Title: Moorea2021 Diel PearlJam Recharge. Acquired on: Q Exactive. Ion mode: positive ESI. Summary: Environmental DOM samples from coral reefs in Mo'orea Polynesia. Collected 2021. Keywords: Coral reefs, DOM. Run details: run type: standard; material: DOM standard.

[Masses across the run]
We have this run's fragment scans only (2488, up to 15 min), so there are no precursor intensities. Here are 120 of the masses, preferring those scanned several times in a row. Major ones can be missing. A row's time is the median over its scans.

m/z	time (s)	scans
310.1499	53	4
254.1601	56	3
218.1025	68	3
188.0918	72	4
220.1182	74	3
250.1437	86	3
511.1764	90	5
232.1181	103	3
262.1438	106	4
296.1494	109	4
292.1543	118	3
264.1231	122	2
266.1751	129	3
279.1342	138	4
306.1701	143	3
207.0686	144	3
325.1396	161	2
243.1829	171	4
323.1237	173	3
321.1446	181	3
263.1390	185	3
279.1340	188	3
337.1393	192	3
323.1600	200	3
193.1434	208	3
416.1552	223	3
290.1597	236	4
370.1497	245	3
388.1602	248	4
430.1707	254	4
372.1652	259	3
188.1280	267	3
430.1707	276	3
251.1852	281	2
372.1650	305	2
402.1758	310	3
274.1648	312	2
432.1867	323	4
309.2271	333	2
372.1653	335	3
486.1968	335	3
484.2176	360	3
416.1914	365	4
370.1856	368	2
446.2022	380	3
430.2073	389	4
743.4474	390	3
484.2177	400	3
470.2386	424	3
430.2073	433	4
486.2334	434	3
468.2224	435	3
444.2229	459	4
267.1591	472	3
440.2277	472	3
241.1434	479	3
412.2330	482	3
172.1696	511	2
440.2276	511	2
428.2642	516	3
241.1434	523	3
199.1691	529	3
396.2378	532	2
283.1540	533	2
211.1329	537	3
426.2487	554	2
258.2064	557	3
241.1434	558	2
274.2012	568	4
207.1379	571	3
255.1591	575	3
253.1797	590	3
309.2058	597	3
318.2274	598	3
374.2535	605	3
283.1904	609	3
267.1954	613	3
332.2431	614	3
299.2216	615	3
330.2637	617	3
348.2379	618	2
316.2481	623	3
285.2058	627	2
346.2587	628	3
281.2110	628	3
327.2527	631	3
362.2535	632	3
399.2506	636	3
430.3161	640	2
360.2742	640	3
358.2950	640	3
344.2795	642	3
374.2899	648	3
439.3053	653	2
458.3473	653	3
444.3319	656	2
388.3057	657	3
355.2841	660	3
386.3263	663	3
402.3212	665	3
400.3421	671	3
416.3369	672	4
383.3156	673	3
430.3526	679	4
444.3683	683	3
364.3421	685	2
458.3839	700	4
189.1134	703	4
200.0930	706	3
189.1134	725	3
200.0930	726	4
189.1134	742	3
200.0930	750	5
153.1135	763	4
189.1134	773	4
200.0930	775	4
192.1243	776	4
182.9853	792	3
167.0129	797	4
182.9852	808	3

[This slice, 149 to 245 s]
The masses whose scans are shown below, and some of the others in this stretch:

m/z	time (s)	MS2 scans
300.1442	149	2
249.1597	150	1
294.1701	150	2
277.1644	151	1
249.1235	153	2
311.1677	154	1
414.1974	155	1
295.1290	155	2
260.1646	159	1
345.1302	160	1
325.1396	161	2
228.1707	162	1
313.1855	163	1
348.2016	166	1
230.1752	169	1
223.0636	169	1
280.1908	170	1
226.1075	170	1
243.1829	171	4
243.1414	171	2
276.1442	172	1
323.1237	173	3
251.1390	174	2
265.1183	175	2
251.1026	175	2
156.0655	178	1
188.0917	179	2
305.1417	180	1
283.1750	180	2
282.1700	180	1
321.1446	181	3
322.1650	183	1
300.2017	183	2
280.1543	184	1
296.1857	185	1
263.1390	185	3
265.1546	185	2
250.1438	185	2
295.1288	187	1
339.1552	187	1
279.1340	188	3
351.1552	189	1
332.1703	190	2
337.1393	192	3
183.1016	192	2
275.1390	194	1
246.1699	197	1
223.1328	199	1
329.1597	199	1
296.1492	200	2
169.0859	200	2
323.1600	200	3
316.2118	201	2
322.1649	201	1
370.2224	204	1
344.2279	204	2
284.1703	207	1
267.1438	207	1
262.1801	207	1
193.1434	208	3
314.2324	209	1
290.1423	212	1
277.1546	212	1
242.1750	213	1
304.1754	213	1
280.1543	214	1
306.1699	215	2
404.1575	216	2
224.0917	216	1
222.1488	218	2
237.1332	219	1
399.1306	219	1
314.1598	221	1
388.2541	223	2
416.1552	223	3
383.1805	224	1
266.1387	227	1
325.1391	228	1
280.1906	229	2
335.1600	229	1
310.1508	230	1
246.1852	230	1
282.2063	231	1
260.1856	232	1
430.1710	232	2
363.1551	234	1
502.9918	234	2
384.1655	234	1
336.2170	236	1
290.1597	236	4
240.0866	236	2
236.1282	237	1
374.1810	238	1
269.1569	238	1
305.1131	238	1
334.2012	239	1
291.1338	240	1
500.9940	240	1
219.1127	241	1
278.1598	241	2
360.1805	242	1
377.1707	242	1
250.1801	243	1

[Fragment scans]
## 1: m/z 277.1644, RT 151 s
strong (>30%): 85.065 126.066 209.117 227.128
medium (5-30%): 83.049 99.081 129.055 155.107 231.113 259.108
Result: Small ions: 155.107 C9H15O2+, 129.055 C6H9O3+, 126.066 C5H8N3O+, 99.081 C6H11O+, 85.065 C5H9O+, 83.049 C5H7O+.

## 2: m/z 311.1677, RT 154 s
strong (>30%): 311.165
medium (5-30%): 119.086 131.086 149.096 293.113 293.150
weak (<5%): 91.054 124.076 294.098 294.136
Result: Small ions: 149.096 C10H13O+, 131.086 C10H11+, 124.076 C7H10NO+, 119.086 C9H11+, 91.054 C7H7+. Often a marker: 91.054 (benzyl or tropylium); isomers are possible.

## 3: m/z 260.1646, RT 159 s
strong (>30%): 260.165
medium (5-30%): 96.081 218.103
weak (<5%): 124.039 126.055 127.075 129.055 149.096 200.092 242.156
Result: Ion formula probably C16H22NO2+.

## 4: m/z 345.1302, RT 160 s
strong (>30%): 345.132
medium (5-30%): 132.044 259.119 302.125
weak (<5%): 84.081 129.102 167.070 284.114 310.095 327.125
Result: Ranked ion formulas (unconfirmed): C15H25N2O3S2+ 0.64; C15H17N6O4+ 0.36. Top candidate: [M+H]+ of C15H24N2O3S2. If C15H25N2O3S2+: assigned product ions: 302.125 C14H24NO2S2+, 284.114 C14H22NOS2+, 259.119 C13H23OS2+, 167.070 C9H11O3+, 132.044 C8H6NO+, 129.102 C6H13N2O+, 84.081 C5H10N+. Mass differences fit HNCO to 302.125.

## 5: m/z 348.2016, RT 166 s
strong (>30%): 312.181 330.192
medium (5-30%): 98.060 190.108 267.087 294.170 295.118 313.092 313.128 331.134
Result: C16H30NO7+; most likely C16H29NO7 as [M+H]+. No structure assigned.
Peaks: 98.060 C5H8NO+ | 190.108 C8H16NO4+ | 294.170 C16H24NO4+ (loss of 3 H2O) | 312.181 C16H26NO5+ (loss of 2 H2O) | 330.192 C16H28NO6+ (loss of H2O)

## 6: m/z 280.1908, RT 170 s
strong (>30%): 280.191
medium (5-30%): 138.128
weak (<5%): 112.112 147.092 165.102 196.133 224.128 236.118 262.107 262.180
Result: Ion formula probably C16H26NO3+.
Peaks: 112.112 C7H14N+ | 138.128 C9H16N+ | 196.133 C11H18NO2+ (loss of C5H8O) | 224.128 C12H18NO3+ (loss of C4H8) | 262.180 C16H24NO2+ (loss of H2O) | 280.191 C16H26NO3+ (precursor)

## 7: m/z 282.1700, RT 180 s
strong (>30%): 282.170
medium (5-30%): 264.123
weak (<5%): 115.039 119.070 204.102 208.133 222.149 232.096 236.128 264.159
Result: C15H24NO4+; most likely C15H23NO4 as [M+H]+. No structure assigned.
Peaks: 115.039 C5H7O3+ | 119.070 C5H11O3+ | 204.102 C12H14NO2+ | 208.133 C12H18NO2+ (loss of C3H6O2) | 222.149 C13H20NO2+ (loss of C2H4O2) | 236.128 C13H18NO3+ (loss of C2H6O) | 264.159 C15H22NO3+ (loss of H2O) | 282.170 C15H24NO4+ (precursor)

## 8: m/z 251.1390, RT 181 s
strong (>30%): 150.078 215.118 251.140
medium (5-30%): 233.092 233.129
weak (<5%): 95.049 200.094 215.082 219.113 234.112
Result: C13H19N2O3+; most likely C13H18N2O3 as [M+H]+. No structure assigned.
Peaks: 95.049 C6H7O+ | 215.118 C13H15N2O+ (loss of 2 H2O) | 219.113 C12H15N2O2+ (loss of CH4O) | 233.129 C13H17N2O2+ (loss of H2O) | 234.112 C13H16NO3+ (loss of NH3) | 251.140 C13H19N2O3+ (precursor)

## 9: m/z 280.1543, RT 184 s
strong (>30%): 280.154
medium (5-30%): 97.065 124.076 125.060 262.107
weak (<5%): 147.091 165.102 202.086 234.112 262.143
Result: The ion is C15H22NO4+.
Peaks: 97.065 C6H9O+ | 124.076 C7H10NO+ | 125.060 C7H9O2+ | 202.086 C12H12NO2+ | 234.112 C13H16NO3+ (loss of C2H6O) | 262.143 C15H20NO3+ (loss of H2O) | 280.154 C15H22NO4+ (precursor)

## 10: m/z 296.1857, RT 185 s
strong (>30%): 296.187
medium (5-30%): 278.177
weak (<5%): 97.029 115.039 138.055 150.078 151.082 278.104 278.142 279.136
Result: Ion formula probably C16H26NO4+.

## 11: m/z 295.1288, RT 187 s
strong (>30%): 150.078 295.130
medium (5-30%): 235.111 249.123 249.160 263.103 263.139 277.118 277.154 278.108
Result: The ion is C14H19N2O5+.

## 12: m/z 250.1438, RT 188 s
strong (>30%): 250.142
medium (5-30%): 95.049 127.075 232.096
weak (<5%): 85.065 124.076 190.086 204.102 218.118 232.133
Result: Mass differences fit H2O to 232.133, CH4O to 218.118, C2H6O to 204.102. Small ions: 127.075 C7H11O2+, 124.076 C7H10NO+, 95.049 C6H7O+, 85.065 C5H9O+.

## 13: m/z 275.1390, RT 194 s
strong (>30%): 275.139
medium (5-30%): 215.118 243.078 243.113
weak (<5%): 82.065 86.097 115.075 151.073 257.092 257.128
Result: C15H19N2O3+; most likely C15H18N2O3 as [M+H]+. No structure assigned.
Peaks: 82.065 C5H8N+ | 86.097 C5H12N+ | 115.075 C6H11O2+ | 215.118 C13H15N2O+ (loss of C2H4O2) | 243.113 C14H15N2O2+ (loss of CH4O) | 257.128 C15H17N2O2+ (loss of H2O) | 275.139 C15H19N2O3+ (precursor)

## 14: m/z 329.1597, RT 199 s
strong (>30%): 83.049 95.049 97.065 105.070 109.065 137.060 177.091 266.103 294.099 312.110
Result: Ion formula probably C16H25O7+. Another ion of the same compound would help confirm this.
Peaks: 83.049 C5H7O+ | 95.049 C6H7O+ | 97.065 C6H9O+ | 105.070 C8H9+ | 109.065 C7H9O+ | 137.060 C8H9O2+ | 177.091 C11H13O2+

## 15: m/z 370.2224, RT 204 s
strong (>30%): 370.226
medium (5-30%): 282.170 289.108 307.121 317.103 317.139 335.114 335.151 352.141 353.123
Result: Likely metal adduct ion.

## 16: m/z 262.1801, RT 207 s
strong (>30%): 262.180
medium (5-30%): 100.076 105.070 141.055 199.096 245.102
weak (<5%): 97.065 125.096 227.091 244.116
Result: C16H24NO2+; most likely C16H23NO2 as [M+H]+. No structure assigned.

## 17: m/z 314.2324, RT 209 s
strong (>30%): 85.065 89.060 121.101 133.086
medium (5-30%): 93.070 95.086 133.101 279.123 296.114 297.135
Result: C17H32NO4+; most likely C17H28O4 as [M+NH4]+. No structure assigned.
Peaks: 85.065 C5H9O+ | 93.070 C7H9+ | 95.086 C7H11+ | 121.101 C9H13+ | 133.101 C10H13+

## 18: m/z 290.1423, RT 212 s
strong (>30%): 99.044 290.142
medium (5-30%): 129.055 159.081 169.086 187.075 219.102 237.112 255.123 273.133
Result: Ranked ion formulas (unconfirmed): C13H24NO4S+ 0.15. Small ions: 169.086 C9H13O3+, 129.055 C6H9O3+, 99.044 C5H7O2+.

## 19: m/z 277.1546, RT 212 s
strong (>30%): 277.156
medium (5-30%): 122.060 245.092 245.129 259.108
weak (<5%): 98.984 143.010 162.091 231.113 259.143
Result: Ion formula probably C15H21N2O3+. Another ion of the same compound would help confirm this.
Peaks: 122.060 C7H8NO+ | 162.091 C10H12NO+ | 231.113 C13H15N2O2+ (loss of C2H6O) | 245.129 C14H17N2O2+ (loss of CH4O) | 277.156 C15H21N2O3+ (precursor)

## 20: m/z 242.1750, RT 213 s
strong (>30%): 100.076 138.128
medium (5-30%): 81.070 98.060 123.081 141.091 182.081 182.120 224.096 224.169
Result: Ranked ion formulas (unconfirmed): C13H24NO3+ 0.46. Small ions: 141.091 C8H13O2+, 138.128 C9H16N+, 123.081 C8H11O+, 100.076 C5H10NO+, 98.060 C5H8NO+, 81.070 C6H9+.

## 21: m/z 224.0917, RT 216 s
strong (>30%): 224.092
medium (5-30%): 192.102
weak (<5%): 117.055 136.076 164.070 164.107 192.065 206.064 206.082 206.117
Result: The ion is C11H14NO4+.
Peaks: 117.055 C5H9O3+ | 136.076 C8H10NO+ (loss of C3H4O3) | 164.070 C9H10NO2+ (loss of C2H4O2) | 192.065 C10H10NO3+ (loss of CH4O) | 206.082 C11H12NO3+ (loss of H2O) | 224.092 C11H14NO4+ (precursor)

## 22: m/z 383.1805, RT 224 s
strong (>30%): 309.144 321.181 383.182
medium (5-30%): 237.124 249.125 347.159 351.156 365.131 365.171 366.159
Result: Ranked ion formulas (unconfirmed): C18H27N2O7+ 0.50. Mass differences fit H2O to 365.171, CH4O to 351.156, 2 H2O to 347.159.

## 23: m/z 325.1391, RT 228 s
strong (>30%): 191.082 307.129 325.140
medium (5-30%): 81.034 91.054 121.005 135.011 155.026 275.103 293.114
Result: Likely Quinoxalinedione + 2Methyl +, Cc1cc2[nH]c(=O)c(=O)n(CC(O)C(O)C(O)CO)c2cc1C (C15H20N2O6, [M+H]+).
Peaks: 81.034 C5H5O+ | 91.054 C7H7+ | 191.082 C10H11N2O2+ (*n1c(=O)c(=O)[nH]c2cc(C)c(C)cc21) | 275.103 C14H15N2O4+ | 293.114 C14H17N2O5+ (loss of CH4O) | 307.129 C15H19N2O5+ (loss of H2O) | 325.140 C15H21N2O6+ (precursor)
Possible structures for C15H20N2O6 [M+H]+ (probability): Quinoxalinedione + 2Methyl +, Cc1cc2[nH]c(=O)c(=O)n(CC(O)C(O)C(O)CO)c2cc1C 0.74 | none of these 0.26

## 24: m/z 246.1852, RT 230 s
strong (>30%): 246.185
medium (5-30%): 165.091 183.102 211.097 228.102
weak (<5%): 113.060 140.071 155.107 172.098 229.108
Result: Ion formula probably C16H24NO+. Another ion of the same compound would help confirm this.

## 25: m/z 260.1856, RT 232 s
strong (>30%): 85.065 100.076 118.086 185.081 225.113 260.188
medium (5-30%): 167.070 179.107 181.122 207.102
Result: Ion formula probably C13H26NO4+.
Peaks: 85.065 C5H9O+ | 100.076 C5H10NO+ | 118.086 C5H12NO2+ | 179.107 C11H15O2+ | 181.122 C11H17O2+ | 260.188 C13H26NO4+ (precursor)

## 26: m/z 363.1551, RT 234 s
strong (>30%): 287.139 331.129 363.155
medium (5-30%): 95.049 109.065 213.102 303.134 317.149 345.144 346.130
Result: C18H23N2O6+; most likely C18H22N2O6 as [M+H]+. No structure assigned.
Peaks: 95.049 C6H7O+ | 109.065 C7H9O+ | 213.102 C13H13N2O+ | 287.139 C16H19N2O3+ (loss of C2H4O3) | 303.134 C16H19N2O4+ (loss of C2H4O2) | 331.129 C17H19N2O5+ (loss of CH4O) | 363.155 C18H23N2O6+ (precursor)

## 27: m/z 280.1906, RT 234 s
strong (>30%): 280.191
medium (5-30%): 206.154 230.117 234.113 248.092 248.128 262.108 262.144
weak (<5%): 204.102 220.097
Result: Ion formula probably C16H26NO3+. This spectrum alone may not be enough to confirm it.

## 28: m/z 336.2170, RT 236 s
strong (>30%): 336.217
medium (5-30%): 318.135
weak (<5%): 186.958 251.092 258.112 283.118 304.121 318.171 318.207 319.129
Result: The ion is C19H30NO4+. Another ion of the same compound would help confirm this.
Peaks: 318.207 C19H28NO3+ (loss of H2O) | 336.217 C19H30NO4+ (precursor)

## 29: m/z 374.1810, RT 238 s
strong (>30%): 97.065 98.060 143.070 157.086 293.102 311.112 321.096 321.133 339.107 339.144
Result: Ion formula probably C17H28NO8+.
Peaks: 97.065 C6H9O+ | 143.070 C7H11O3+ | 157.086 C8H13O3+ | 293.102 C15H17O6+ | 311.112 C15H19O7+ | 321.133 C17H21O6+ (loss of 2 H2O + NH3) | 339.144 C17H23O7+ (loss of H2O + NH3)

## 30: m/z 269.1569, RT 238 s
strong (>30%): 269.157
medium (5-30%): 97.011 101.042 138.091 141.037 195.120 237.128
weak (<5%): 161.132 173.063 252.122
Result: Small ions: 161.132 C12H17+.

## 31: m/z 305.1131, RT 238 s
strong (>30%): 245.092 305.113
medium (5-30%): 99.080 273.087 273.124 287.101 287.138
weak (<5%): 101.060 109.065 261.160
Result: Ion formula probably C15H17N2O5+.
Peaks: 99.080 C6H11O+ | 109.065 C7H9O+ | 245.092 C13H13N2O3+ (loss of C2H4O2) | 273.087 C14H13N2O4+ (loss of CH4O) | 305.113 C15H17N2O5+ (precursor)

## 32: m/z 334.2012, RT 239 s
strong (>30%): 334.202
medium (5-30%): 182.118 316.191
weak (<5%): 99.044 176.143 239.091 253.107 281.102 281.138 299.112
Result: C19H28NO4+; most likely C19H27NO4 as [M+H]+. No structure assigned.
Peaks: 99.044 C5H7O2+ | 176.143 C12H18N+ | 182.118 C10H16NO2+ | 316.191 C19H26NO3+ (loss of H2O) | 334.202 C19H28NO4+ (precursor)

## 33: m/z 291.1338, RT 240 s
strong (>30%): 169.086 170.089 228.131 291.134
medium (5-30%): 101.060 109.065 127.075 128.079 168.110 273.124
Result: The ion is C15H19N2O4+.

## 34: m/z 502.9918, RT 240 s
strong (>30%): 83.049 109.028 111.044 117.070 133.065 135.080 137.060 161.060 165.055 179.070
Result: Ranked ion formulas (unconfirmed): C15H12NaO18+ 0.17. Small ions: 137.060 C8H9O2+, 135.080 C9H11O+, 117.070 C9H9+, 111.044 C6H7O2+, 109.028 C6H5O2+, 83.049 C5H7O+.

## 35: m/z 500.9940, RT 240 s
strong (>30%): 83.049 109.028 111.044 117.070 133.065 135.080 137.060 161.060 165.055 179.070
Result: Small ions: 137.060 C8H9O2+, 135.080 C9H11O+, 117.070 C9H9+, 111.044 C6H7O2+, 109.028 C6H5O2+, 83.049 C5H7O+.

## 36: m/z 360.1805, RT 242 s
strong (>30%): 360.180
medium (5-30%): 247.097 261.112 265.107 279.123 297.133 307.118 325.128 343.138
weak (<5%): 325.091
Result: Unassigned.

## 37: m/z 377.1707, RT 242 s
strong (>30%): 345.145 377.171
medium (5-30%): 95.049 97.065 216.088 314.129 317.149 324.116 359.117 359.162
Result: C19H25N2O6+; most likely C19H24N2O6 as [M+H]+. No structure assigned.
Peaks: 95.049 C6H7O+ | 97.065 C6H9O+ | 216.088 C9H14NO5+ | 317.149 C17H21N2O4+ (loss of C2H4O2) | 345.145 C18H21N2O5+ (loss of CH4O) | 377.171 C19H25N2O6+ (precursor)
Possible structures for C19H24N2O6 [M+H]+ (probability): COC(=O)C1=C(C)N(CCc2ccc(OC)c(OC)c2)C(=O)C1C=[N+](C)[O-] 0.20 | none of these 0.80

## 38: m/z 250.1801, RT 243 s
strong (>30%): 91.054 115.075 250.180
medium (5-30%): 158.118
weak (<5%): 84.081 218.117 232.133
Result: C15H24NO2+; most likely C15H24NO2 as [M]+. No structure assigned.
Peaks: 91.054 C7H7+ | 115.075 C6H11O2+ | 158.118 C8H16NO2+ (loss of C7H8) | 250.180 C15H24NO2+ (precursor)
Possible structures for C15H24NO2 [M]+ (probability): COC(=O)CCCC[N+](C)(C)Cc1ccccc1 (in silico) 0.08 | C[N+](C)(CCCCCC(=O)O)Cc1ccccc1 (in silico) 0.03 | benzyl-dimethyl-(3-propanoyloxypropyl)azanium, CCC(=O)OCCC[N+](C)(C)Cc1ccccc1 0.03 | none of these 0.86

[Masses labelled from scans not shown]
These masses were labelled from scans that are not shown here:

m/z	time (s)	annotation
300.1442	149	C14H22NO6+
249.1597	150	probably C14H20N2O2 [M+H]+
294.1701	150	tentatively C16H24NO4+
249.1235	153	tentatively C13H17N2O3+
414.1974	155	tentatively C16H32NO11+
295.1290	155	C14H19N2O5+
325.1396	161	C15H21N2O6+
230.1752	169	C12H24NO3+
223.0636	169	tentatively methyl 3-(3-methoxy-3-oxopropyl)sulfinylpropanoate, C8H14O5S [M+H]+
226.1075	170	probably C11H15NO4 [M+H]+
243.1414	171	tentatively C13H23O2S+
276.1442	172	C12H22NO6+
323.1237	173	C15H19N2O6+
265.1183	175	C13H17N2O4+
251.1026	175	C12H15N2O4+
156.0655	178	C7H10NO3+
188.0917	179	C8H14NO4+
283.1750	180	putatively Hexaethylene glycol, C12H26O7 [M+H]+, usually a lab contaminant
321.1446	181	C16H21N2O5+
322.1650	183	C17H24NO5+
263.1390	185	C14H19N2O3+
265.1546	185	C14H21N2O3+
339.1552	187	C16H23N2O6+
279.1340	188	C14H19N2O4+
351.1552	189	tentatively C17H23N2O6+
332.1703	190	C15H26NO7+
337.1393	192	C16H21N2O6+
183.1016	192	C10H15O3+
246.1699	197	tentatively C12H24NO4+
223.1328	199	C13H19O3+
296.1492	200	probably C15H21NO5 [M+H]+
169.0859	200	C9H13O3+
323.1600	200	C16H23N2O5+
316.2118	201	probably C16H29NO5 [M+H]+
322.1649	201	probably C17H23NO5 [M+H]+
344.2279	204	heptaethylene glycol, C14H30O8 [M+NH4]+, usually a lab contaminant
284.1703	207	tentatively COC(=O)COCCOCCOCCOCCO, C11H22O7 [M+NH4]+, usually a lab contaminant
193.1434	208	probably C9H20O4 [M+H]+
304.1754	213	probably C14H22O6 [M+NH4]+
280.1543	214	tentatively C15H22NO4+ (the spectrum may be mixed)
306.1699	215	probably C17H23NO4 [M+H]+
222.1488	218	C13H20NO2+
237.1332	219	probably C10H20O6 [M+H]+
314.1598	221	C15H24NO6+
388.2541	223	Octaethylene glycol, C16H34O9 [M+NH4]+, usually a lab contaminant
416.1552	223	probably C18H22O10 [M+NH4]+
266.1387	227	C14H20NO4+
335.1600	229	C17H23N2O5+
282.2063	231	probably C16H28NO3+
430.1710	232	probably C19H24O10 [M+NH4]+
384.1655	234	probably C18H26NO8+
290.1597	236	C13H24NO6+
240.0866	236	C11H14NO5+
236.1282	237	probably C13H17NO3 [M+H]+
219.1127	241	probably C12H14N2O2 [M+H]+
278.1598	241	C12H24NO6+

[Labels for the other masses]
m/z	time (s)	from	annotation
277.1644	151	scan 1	not assigned
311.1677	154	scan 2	not assigned
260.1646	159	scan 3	tentatively C16H22NO2+
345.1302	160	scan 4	not assigned
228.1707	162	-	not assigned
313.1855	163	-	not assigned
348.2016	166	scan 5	probably C16H29NO7 [M+H]+
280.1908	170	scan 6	tentatively C16H26NO3+
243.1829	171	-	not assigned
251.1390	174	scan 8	probably C13H18N2O3 [M+H]+
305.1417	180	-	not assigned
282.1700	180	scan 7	probably C15H23NO4 [M+H]+
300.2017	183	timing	probably [M+NH4]+ of the molecule that gives 283.1750 (putatively Hexaethylene glycol), usually a lab contaminant
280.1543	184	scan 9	C15H22NO4+
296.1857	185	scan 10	tentatively C16H26NO4+
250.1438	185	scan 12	not assigned
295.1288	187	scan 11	probably C14H19N2O5+
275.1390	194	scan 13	probably C15H18N2O3 [M+H]+
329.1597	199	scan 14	tentatively C16H25O7+
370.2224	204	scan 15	probably a metal adduct ion
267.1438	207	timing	probably [M+H]+ of the molecule that gives 284.1703 (tentatively COC(=O)COCCOCCOCCOCCO), usually a lab contaminant
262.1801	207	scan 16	probably C16H23NO2 [M+H]+
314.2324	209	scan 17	probably C17H28O4 [M+NH4]+
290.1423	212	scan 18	not assigned
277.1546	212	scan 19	tentatively C15H21N2O3+
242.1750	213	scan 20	not assigned
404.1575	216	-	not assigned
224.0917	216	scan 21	C11H14NO4+
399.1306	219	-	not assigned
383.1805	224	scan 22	not assigned
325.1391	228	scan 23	likely Quinoxalinedione + 2Methyl +, C15H20N2O6 [M+H]+
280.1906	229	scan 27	tentatively C16H26NO3+
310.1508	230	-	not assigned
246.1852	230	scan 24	tentatively C16H24NO+
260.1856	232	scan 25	tentatively C13H26NO4+
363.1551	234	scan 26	probably C18H22N2O6 [M+H]+
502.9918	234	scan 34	not assigned
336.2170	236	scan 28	probably C19H30NO4+
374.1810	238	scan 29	tentatively C17H28NO8+
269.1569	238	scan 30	not assigned
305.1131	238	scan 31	tentatively C15H17N2O5+
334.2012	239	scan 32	probably C19H27NO4 [M+H]+
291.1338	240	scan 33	probably C15H19N2O4+
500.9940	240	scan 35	not assigned
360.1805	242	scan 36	not assigned
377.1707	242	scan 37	probably C19H24N2O6 [M+H]+
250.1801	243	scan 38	probably C15H24NO2 [M]+

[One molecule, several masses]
- At 180 s, 2 masses probably come from one molecule, putatively Hexaethylene glycol (C12H26O7), usually a lab contaminant: 283.1750 [M+H]+ and 300.2017 [M+NH4]+.
- At 207 s, 2 masses probably come from one molecule, tentatively COC(=O)COCCOCCOCCOCCO (C11H22O7), usually a lab contaminant: 284.1703 [M+NH4]+ and 267.1438 [M+H]+.